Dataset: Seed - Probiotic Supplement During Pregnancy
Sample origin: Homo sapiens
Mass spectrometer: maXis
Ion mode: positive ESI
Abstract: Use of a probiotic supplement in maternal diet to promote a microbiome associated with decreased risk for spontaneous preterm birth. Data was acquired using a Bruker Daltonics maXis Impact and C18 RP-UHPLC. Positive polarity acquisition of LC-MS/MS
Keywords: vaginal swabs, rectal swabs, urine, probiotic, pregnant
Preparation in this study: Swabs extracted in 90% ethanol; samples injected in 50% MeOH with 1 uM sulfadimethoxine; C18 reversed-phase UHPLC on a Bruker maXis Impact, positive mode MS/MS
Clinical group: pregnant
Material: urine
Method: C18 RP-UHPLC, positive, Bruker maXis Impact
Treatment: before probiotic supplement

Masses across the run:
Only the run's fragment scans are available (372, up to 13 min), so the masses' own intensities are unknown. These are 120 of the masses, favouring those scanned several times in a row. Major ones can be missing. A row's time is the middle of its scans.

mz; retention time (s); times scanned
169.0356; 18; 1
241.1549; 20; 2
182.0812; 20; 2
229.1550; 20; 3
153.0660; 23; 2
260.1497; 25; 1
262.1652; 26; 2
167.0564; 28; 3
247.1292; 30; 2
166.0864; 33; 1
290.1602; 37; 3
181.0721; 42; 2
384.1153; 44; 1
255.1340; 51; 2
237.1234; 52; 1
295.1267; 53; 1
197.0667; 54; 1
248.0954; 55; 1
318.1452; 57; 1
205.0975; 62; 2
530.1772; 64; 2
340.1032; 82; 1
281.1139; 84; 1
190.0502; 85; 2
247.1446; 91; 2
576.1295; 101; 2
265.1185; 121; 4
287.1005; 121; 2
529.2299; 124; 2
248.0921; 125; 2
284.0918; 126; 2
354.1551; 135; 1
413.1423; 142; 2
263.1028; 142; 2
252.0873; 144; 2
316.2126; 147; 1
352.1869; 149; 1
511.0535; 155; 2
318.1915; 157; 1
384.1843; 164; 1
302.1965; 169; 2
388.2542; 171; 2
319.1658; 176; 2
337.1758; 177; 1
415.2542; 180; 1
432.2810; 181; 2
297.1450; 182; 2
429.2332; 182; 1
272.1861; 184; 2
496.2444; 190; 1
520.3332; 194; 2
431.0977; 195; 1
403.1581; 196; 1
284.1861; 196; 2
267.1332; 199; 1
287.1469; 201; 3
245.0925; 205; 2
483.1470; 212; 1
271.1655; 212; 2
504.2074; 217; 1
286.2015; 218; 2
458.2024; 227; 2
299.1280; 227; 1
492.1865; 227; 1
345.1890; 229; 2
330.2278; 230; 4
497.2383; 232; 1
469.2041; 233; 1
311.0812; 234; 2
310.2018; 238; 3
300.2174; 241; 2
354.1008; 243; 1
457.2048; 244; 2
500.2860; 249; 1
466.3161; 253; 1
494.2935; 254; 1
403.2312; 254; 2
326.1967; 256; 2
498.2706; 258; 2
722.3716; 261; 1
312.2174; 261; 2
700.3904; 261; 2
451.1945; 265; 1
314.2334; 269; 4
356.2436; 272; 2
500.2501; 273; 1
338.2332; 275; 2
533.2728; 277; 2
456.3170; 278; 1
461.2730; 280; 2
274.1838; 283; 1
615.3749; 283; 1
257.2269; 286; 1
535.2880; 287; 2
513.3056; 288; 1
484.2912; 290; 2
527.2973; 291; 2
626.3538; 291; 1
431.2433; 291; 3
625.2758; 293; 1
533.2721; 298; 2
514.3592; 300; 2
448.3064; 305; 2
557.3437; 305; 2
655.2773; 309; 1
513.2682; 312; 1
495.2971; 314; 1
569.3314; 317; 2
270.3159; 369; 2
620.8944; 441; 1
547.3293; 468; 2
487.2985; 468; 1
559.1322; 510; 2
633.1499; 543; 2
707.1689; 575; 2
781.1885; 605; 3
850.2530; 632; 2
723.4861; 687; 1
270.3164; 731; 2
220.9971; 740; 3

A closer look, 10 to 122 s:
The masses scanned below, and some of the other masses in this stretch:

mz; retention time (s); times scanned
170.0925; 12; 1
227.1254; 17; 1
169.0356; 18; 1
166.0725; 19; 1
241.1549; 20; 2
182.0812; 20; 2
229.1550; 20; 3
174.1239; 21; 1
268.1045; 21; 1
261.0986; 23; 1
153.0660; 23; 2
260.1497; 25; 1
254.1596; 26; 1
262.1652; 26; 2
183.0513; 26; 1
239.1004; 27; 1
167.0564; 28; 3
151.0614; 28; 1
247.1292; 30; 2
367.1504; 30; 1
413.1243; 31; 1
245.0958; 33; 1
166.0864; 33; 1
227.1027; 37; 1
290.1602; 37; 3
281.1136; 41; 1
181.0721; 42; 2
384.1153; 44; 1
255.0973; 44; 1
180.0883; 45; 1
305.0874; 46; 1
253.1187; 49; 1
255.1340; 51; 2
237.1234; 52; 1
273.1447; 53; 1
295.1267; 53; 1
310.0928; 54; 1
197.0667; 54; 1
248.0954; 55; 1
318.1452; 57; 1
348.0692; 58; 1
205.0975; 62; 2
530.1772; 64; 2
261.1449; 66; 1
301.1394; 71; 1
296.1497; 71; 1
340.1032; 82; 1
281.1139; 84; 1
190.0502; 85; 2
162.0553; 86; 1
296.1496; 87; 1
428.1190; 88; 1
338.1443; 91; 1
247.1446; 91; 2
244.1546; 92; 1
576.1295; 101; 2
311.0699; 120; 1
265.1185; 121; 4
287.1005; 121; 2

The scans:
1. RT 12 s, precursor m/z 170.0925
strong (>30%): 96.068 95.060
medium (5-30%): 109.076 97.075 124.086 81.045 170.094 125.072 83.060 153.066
Putatively 3-methylhistidine (C7H11N3O2, [M+H]+): Cn1cncc1CC(N)C(=O)O Ambiguous: 1-Methyl-L-histidine (Cn1cnc(CC(N)C(=O)O)c1) fits too. Belongs to Organic acids and derivatives > Carboxylic acids and derivatives.
Peaks: 81.045 C4H5N2+ (loss of C3H7NO2); 83.060 C4H7N2+ (loss of C3H5NO2); 95.060 C5H7N2+ (loss of C2H5NO2); 97.075 C5H9N2+ (loss of C2H3NO2); 109.076 C6H9N2+ (loss of CH3NO2); 153.066 C7H9N2O2+ (loss of NH3); 170.094 precursor

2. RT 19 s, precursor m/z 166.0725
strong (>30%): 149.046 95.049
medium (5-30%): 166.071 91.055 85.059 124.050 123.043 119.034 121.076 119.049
Likely formula C6H7N5O ([M+H]+, ion C6H8N5O+). Class: Imidazopyrimidines.
Candidates for C6H7N5O [M+H]+, with the chance of each: 34% 7-MeG, Cn1cnc2nc(N)nc(O)c21; 5% 1-Methylguanine, Cn1c(N)nc2nc[nH]c2c1=O; 61% something else
Peaks: 123.043 C5H5N3O+•; 124.050 C5H6N3O+ (loss of CH2N2); 149.046 C6H5N4O+ (loss of NH3); 166.071 precursor

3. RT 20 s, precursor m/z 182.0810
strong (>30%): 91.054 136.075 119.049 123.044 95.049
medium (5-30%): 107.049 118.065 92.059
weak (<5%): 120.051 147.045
Tyrosine, C9H11NO3, [M+H]+, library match (level 2). SMILES NC(Cc1ccc(O)cc1)C(=O)O.
Peaks: 91.054 C7H7+ benzyl/tropylium; 95.049 C6H7O+ from *c1ccc(O)cc1; 107.049 C7H7O+ hydroxybenzyl; 118.065 C8H8N+ (loss of CH2O2 + H2O); 119.049 C8H7O+ (loss of CH5NO2); 123.044 C7H7O2+ (loss of C2H5NO); 136.075 C8H10NO+ tyrosine immonium; 147.045 C9H7O2+ (loss of H2O + NH3)

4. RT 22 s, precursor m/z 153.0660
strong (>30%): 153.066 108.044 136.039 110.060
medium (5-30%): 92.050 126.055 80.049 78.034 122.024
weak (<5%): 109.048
Best structure, with high confidence: N1-Methyl-2-pyridone-5-carboxamide, Cn1cc(C(N)=O)ccc1=O (C7H8N2O2, [M+H]+). Class: Pyridines and derivatives.
Candidates for C7H8N2O2 [M+H]+, with the chance of each: 97% N1-Methyl-2-pyridone-5-carboxamide, Cn1cc(C(N)=O)ccc1=O; 3% something else
Peaks: 78.034 C5H4N+ (loss of C2H5NO2); 80.049 C5H6N+ (loss of C2H3NO2); 92.050 C6H6N+ (loss of CH3NO2); 108.044 C6H6NO+ (loss of CH3NO); 110.060 C6H8NO+ (loss of HNCO); 122.024 C6H4NO2+ (loss of CH5N); 126.055 C6H8NO2+ (loss of HCN); 136.039 C7H6NO2+ (loss of NH3); 153.066 precursor

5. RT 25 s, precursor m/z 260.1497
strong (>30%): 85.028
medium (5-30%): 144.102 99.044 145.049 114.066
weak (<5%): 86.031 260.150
Lipid: CAR 5:1;O (C12H21NO5, [M+H]+).
Peaks: 85.028 C4H5O2+; 99.044 C5H7O2+; 144.102 C7H14NO2+; 145.049 C6H9O4+; 260.150 precursor

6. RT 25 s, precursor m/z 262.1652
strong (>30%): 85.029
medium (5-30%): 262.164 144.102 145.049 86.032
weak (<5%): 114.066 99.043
acylcarnitine; CAR 5:0;O; C12H23NO5; [M+H]+.
Peaks: 85.029 C4H5O2+; 144.102 C7H14NO2+; 145.049 C6H9O4+; 262.164 precursor

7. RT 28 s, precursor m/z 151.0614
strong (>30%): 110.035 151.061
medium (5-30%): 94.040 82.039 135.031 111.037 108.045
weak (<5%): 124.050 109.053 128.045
Ion formula C6H7N4O+; adduct and structure open. Class: Imidazopyrimidines.
Peaks: 94.040 C4H4N3+ (loss of C2H3NO); 110.035 C4H4N3O+ (loss of C2H3N); 124.050 C5H6N3O+ (loss of HCN); 135.031 C5H3N4O+ (loss of CH4); 151.061 precursor

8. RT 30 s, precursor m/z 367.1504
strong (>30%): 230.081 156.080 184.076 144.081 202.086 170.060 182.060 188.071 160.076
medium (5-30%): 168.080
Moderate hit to 1-beta-D-Glucopyranosyl-L-tryptophan, NC(Cc1cn(C2OC(CO)C(O)C(O)C2O)c2ccccc12)C(=O)O; C17H22N2O7 as [M+H]+. The formula is firmer than the structure.
Peaks: 144.081 C10H10N+; 156.080 C11H10N+; 160.076 C10H10NO+; 168.080 C12H10N+; 170.060 C11H8NO+; 182.060 C12H8NO+; 184.076 C12H10NO+; 188.071 C11H10NO2+; 202.086 C12H12NO2+; 230.081 C13H12NO3+

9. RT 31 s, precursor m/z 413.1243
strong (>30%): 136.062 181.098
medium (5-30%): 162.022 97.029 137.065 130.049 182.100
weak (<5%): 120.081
Likely formula C15H20N6O6S ([M+H]+, ion C15H21N6O6S+). Class: 5'-deoxyribonucleosides.
Candidates for C15H20N6O6S [M+H]+, with the chance of each: 22% CC(=O)NC(CSCC1OC(n2cnc3c(N)ncnc32)C(O)C1O)C(=O)O (in silico); 78% something else
Peaks: 97.029 C5H5O2+; 120.081 C8H10N+; 136.062 C5H6N5+; 162.022 C5H8NO3S+; 181.098 C9H13N2O2+

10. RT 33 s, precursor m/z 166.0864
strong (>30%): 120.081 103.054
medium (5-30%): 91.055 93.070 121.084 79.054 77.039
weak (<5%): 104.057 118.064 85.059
Phenylalanine, C9H11NO2, [M+H]+, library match (level 2). SMILES NC(Cc1ccccc1)C(=O)O. (Organic acids and derivatives / Carboxylic acids and derivatives).
Peaks: 79.054 C6H7+ from *c1ccccc1; 91.055 C7H7+ benzyl/tropylium; 93.070 C7H9+ from *Cc1ccccc1; 103.054 C8H7+ (loss of CH5NO2); 118.064 C8H8N+ (loss of CH4O2); 120.081 C8H10N+ phenylalanine immonium

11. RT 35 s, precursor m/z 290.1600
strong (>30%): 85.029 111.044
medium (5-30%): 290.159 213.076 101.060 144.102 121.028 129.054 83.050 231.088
CAR 6:1;O2, C13H23NO6, [M+H]+; acylcarnitine by its class-specific fragments.
Peaks: 83.050 C5H7O+; 85.029 C4H5O2+; 101.060 C5H9O2+; 111.044 C6H7O2+; 121.028 C7H5O2+; 129.054 C6H9O3+; 144.102 C7H14NO2+; 213.076 C10H13O5+; 290.159 precursor

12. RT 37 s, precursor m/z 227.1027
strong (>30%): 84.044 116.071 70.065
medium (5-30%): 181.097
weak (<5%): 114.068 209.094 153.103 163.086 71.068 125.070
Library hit: PyroGlu-Pro; C10H14N2O4; [M+H]+; O=C1CCC(C(=O)N2CCCC2C(=O)O)N1.
Peaks: 70.065 C4H8N+ pyrrolinium (proline/pyrrolidine immonium); 84.044 C4H6NO+ from *C1CCC(=O)N1; 116.071 C5H10NO2+; 125.070 C6H9N2O+; 181.097 C9H13N2O2+ (loss of CH2O2)

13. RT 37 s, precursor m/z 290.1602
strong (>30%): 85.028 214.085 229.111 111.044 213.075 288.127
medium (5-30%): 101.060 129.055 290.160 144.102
Level 3: CAR 6:1;O2 | C13H23NO6 | [M+H]+.
Peaks: 85.028 C4H5O2+; 101.060 C5H9O2+; 111.044 C6H7O2+; 129.055 C6H9O3+; 144.102 C7H14NO2+; 213.075 C10H13O5+; 290.160 precursor

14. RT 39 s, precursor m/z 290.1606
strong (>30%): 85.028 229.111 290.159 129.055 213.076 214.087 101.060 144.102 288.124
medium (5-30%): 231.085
Fragments are those of a acylcarnitine. Mass fits CAR 6:1;O2, C13H23NO6, as [M+H]+.
Peaks: 85.028 C4H5O2+; 101.060 C5H9O2+; 129.055 C6H9O3+; 144.102 C7H14NO2+; 213.076 C10H13O5+; 290.159 precursor

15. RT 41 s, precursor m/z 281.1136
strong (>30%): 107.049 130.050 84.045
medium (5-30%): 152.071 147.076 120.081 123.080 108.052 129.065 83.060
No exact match. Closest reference: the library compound, NC(=O)CCC(NC(=O)CCc1ccccc1)C(=O)O ([M+H]+ 279.1339), shifted by +1.9793 (+O -CH2). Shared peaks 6, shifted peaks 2. That gives C13H16N2O5 ([M+H]+). Treat the relationship as a lead only.
Peaks: 83.060 C4H7N2+; 84.045 C4H6NO+; 107.049 C7H7O+; 129.065 C5H9N2O2+; 130.050 C5H8NO3+; 147.076 C5H11N2O3+; 152.071 C8H10NO2+

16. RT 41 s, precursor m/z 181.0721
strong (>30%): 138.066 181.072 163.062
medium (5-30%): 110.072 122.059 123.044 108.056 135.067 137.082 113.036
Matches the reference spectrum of Theobromine. Formula C7H8N4O2, ion [M+H]+, structure Cn1cnc2c1c(=O)[nH]c(=O)n2C.
Peaks: 108.056 C5H6N3+ (loss of C2H3NO2); 110.072 C5H8N3+ (loss of C2HNO2); 122.059 C5H6N4+•; 135.067 C6H7N4+ (loss of CH2O2); 137.082 C6H9N4+ (loss of CO2); 138.066 C6H8N3O+ (loss of HNCO); 163.062 C7H7N4O+ (loss of H2O); 181.072 precursor

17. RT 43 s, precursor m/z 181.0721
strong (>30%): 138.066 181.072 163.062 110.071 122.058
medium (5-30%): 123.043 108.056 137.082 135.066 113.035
Neutral formula C7H8N4O2 ([M+H]+); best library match Theobromine, SMILES Cn1cnc2c1c(=O)[nH]c(=O)n2C.
Peaks: 108.056 C5H6N3+ (loss of C2H3NO2); 110.071 C5H8N3+ (loss of C2HNO2); 113.035 C4H5N2O2+ (loss of C3H4N2); 122.058 C5H6N4+•; 123.043 C5H5N3O+•; 135.066 C6H7N4+ (loss of CH2O2); 137.082 C6H9N4+ (loss of CO2); 138.066 C6H8N3O+ (loss of HNCO); 163.062 C7H7N4O+ (loss of H2O); 181.072 precursor

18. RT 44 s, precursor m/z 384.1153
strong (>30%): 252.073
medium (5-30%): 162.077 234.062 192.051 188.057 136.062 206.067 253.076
[M+H]+, C14H17N5O8, O=C(O)CC(Nc1ncnc2c1ncn2C1OC(CO)C(O)C1O)C(=O)O, S-N6-succinyladenosine [level 2]. Compound class: Purine nucleosides.
Peaks: 136.062 C5H6N5+ protonated adenine; 162.077 C7H8N5+; 188.057 C8H6N5O+; 206.067 C8H8N5O2+; 234.062 C9H8N5O3+; 252.073 C9H10N5O4+ from *n1cnc2c(NC(CC(=O)O)C(=O)O)ncnc21

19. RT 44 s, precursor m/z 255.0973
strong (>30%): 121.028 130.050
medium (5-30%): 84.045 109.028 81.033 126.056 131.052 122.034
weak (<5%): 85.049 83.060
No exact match. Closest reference: Madurastatin B2, O=C(NC(CO)C(=O)O)c1ccccc1O ([M+CH3CN+H]+ 267.0975), shifted by -12.0000 (-C). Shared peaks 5, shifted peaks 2. Ion C11H15N2O5+, neutral C9H11NO5. Treat the relationship as a lead only.
Peaks: 81.033 C5H5O+; 84.045 C4H6NO+; 109.028 C6H5O2+; 121.028 C7H5O2+; 126.056 C6H8NO2+; 130.050 C5H8NO3+

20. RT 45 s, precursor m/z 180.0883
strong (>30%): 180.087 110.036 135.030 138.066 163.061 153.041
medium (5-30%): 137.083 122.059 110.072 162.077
Likely formula C7H9N5O ([M+H]+, ion C7H10N5O+).
Candidates for C7H9N5O [M+H]+, with the chance of each: 32% CN(C)c1nc2nc[nH]c2c(=O)[nH]1; 68% something else
Peaks: 110.036 C4H4N3O+ (loss of C3H6N2); 110.072 C5H8N3+ (loss of C2H2N2O); 122.059 C5H6N4+•; 135.030 C5H3N4O+ (loss of C2H7N); 137.083 C6H9N4+ (loss of HNCO); 138.066 C6H8N3O+ (loss of CH2N2); 162.077 C7H8N5+ (loss of H2O); 163.061 C7H7N4O+ (loss of NH3); 180.087 precursor

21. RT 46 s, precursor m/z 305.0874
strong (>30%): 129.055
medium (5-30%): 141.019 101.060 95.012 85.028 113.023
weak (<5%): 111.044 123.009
Likely formula C12H16O9 ([M+H]+, ion C12H17O9+).
Candidates for C12H16O9 [M+H]+, with the chance of each: 16% CC1=C(OC2OC(C(=O)O)C(O)C(O)C2O)C(=O)C(C)O1 (in silico); 84% something else
Peaks: 85.028 C4H5O2+; 95.012 C5H3O2+; 101.060 C5H9O2+; 111.044 C6H7O2+; 113.023 C5H5O3+; 129.055 C6H9O3+; 141.019 C6H5O4+

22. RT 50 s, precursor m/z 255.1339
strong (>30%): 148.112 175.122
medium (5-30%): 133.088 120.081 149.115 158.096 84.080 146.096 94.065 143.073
Likely formula C12H18N2O4 ([M+H]+, ion C12H19N2O4+).
Peaks: 84.080 C5H10N+; 94.065 C6H8N+; 120.081 C8H10N+; 133.088 C9H11N+•; 146.096 C10H12N+; 148.112 C10H14N+; 158.096 C11H12N+; 175.122 C11H15N2+ (loss of CH4O4)

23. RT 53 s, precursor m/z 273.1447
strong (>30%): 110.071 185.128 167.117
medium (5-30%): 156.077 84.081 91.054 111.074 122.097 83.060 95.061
Tentative composition C12H21N2O5+.

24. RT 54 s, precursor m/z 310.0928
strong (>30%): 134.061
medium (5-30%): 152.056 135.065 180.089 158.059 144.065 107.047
Tentative composition C14H16NO7+.
Candidates for C14H15NO7 [M+H]+, with the chance of each: 41% O=C(OC1=CN=C2C=CC=CC12)C1OC(O)(CO)C(O)C1O; 15% Indoxyl-beta-glucuronide, O=C(O)C1OC(Oc2c[nH]c3ccccc23)C(O)C(O)C1O; 44% something else
Peaks: 134.061 C8H8NO+; 144.065 C6H10NO3+; 152.056 C4H10NO5+

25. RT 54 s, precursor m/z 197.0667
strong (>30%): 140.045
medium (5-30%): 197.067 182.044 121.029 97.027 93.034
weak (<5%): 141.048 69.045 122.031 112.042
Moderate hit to 1,7-dimethyluric acid, Cn1c(=O)[nH]c2[nH]c(=O)n(C)c2c1=O; C7H8N4O3 as [M+H]+. The formula is firmer than the structure.
Peaks: 69.045 C3H5N2+; 140.045 C5H6N3O2+ (loss of C2H3NO); 182.044 C6H6N4O3+•; 197.067 precursor

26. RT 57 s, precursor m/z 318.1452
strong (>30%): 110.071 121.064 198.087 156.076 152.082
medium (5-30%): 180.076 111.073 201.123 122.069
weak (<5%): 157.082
Likely formula C16H19N3O4 ([M+H]+, ion C16H20N3O4+).
Peaks: 110.071 C5H8N3+; 121.064 C8H9O+; 152.082 C7H10N3O+; 156.076 C6H10N3O2+; 180.076 C8H10N3O2+; 198.087 C8H12N3O3+

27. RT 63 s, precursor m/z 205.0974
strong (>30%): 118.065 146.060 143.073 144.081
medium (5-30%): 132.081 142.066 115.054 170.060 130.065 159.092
Neutral formula C11H12N2O2 ([M+H]+); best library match Tryptophan, SMILES NC(Cc1c[nH]c2ccccc12)C(=O)O.
Peaks: 115.054 C9H7+ (loss of C2H6N2O2); 118.065 C8H8N+ from *c1c[nH]c2ccccc12; 130.065 C9H8N+ indolylmethyl (quinolinium); 132.081 C9H10N+ from *Cc1c[nH]c2ccccc12; 142.066 C10H8N+ (loss of CH5NO2); 143.073 C10H9N+•; 144.081 C10H10N+ (loss of CH3NO2); 146.060 C9H8NO+ (loss of C2H5NO); 159.092 C10H11N2+ tryptophan immonium; 170.060 C11H8NO+ (loss of H2O + NH3)

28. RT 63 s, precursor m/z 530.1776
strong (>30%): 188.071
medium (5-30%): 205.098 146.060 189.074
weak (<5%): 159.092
Tentative formulas, best first: C25H28N3O10+ 0.32.

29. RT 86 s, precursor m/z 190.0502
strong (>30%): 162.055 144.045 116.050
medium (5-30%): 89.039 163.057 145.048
C10H7NO3, seen as [M+H]+. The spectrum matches Kynurenic acid, O=c1cc(C(=O)O)[nH]c2ccccc12 (MSI level 2). Ambiguous: 1-oxo-1,2-dihydroisoquinoline-3-carboxylic acid (O=C(O)c1cc2ccccc2c(=O)[nH]1) fits too. Compound class: Organoheterocyclic compounds / Quinolines and derivatives.
Peaks: 89.039 C7H5+; 116.050 C8H6N+ (loss of C2H2O3); 144.045 C9H6NO+ (loss of CH2O2); 162.055 C9H8NO2+ (loss of CO)

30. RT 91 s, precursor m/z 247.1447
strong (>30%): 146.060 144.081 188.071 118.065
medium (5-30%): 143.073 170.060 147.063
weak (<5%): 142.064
Ion formula C14H19N2O2+; adduct and structure open. Class: Carboxylic acids and derivatives.
Peaks: 118.065 C8H8N+; 143.073 C10H9N+•; 144.081 C10H10N+; 146.060 C9H8NO+; 170.060 C11H8NO+; 188.071 C11H10NO2+ (loss of C3H9N)

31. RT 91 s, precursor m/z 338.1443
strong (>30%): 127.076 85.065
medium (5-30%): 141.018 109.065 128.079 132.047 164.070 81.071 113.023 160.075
Tentative composition C13H24NO9+. This scan alone may not settle the call.
Peaks: 81.071 C6H9+; 85.065 C5H9O+; 109.065 C7H9O+; 113.023 C5H5O3+; 127.076 C7H11O2+; 141.018 C6H5O4+; 160.075 C10H10NO+; 164.070 C9H10NO2+

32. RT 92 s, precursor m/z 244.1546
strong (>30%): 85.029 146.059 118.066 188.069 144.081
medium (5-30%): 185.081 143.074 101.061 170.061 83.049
Ion formula C12H22NO4+; adduct and structure open. Class: Fatty Acyls.
Peaks: 83.049 C5H7O+; 85.029 C4H5O2+; 101.061 C5H9O2+; 118.066 C8H8N+; 143.074 C10H9N+•; 144.081 C10H10N+; 146.059 C9H8NO+; 185.081 C9H13O4+ (loss of C3H9N)

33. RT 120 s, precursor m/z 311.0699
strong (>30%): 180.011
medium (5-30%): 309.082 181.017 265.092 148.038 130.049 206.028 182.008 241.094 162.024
Likely formula C13H14N2O5S ([M+H]+, ion C13H15N2O5S+). Class: Carboxylic acids and derivatives.
Peaks: 130.049 C5H8NO3+; 180.011 C8H6NO2S+; 182.008 C7H4NO5+; 206.028 C10H8NO2S+

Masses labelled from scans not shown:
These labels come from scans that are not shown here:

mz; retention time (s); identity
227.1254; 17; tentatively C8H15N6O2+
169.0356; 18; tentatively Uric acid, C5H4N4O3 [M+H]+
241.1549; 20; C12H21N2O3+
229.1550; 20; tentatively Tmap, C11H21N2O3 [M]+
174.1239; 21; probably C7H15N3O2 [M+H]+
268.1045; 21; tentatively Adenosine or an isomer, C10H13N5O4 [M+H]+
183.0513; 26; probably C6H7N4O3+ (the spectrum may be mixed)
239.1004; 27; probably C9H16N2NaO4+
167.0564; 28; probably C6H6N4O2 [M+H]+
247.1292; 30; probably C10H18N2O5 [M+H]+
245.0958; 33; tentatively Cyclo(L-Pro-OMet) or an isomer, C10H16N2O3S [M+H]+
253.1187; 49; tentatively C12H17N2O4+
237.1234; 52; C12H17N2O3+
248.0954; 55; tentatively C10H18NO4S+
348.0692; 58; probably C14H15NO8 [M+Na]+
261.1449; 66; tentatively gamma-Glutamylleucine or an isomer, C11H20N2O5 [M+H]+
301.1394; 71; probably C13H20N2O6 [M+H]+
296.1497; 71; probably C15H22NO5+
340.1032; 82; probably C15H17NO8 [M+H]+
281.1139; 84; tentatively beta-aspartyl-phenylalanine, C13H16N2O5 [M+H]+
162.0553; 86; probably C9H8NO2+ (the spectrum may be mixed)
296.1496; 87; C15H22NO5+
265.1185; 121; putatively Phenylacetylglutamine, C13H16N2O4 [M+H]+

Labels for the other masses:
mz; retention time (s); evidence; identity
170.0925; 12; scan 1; putatively 3-methylhistidine or an isomer, C7H11N3O2 [M+H]+
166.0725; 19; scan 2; probably C6H7N5O [M+H]+
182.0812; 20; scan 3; putatively Tyrosine, C9H11NO3 [M+H]+
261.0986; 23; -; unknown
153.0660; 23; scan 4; N1-Methyl-2-pyridone-5-carboxamide, C7H8N2O2 [M+H]+
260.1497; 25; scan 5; CAR 5:1;O, C12H21NO5 [M+H]+
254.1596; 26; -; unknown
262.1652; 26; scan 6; CAR 5:0;O, C12H23NO5 [M+H]+
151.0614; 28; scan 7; C6H7N4O+
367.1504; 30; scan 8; tentatively 1-beta-D-Glucopyranosyl-L-tryptophan or an isomer, C17H22N2O7 [M+H]+
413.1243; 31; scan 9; probably C15H20N6O6S [M+H]+
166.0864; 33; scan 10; putatively Phenylalanine, C9H11NO2 [M+H]+
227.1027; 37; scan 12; putatively PyroGlu-Pro, C10H14N2O4 [M+H]+
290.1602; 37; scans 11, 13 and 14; CAR 6:1;O2, C13H23NO6 [M+H]+
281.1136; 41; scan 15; probably C13H16N2O5 [M+H]+
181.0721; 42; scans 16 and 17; putatively Theobromine, C7H8N4O2 [M+H]+
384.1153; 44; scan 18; putatively S-N6-succinyladenosine, C14H17N5O8 [M+H]+
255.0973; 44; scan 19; probably C9H11NO5 [M+CH3CN+H]+
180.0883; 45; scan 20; probably C7H9N5O [M+H]+
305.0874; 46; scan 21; probably C12H16O9 [M+H]+
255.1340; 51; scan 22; probably C12H18N2O4 [M+H]+
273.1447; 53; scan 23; tentatively C12H21N2O5+
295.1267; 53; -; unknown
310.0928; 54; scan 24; tentatively C14H16NO7+
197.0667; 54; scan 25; tentatively 1,7-dimethyluric acid or an isomer, C7H8N4O3 [M+H]+
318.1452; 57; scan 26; probably C16H19N3O4 [M+H]+
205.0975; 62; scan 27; putatively Tryptophan, C11H12N2O2 [M+H]+
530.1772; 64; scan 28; unknown
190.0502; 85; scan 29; putatively Kynurenic acid or an isomer, C10H7NO3 [M+H]+
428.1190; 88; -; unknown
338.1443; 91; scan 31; tentatively C13H24NO9+
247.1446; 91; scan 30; C14H19N2O2+
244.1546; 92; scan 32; C12H22NO4+
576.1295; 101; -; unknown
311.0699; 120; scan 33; probably C13H14N2O5S [M+H]+
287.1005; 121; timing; probably [M+Na]+ of the molecule that gives 265.1185 (putatively Phenylacetylglutamine)

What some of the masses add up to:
- At 121 s, 2 masses probably come from one molecule, putatively Phenylacetylglutamine (C13H16N2O4): 265.1185 [M+H]+ and 287.1005 [M+Na]+.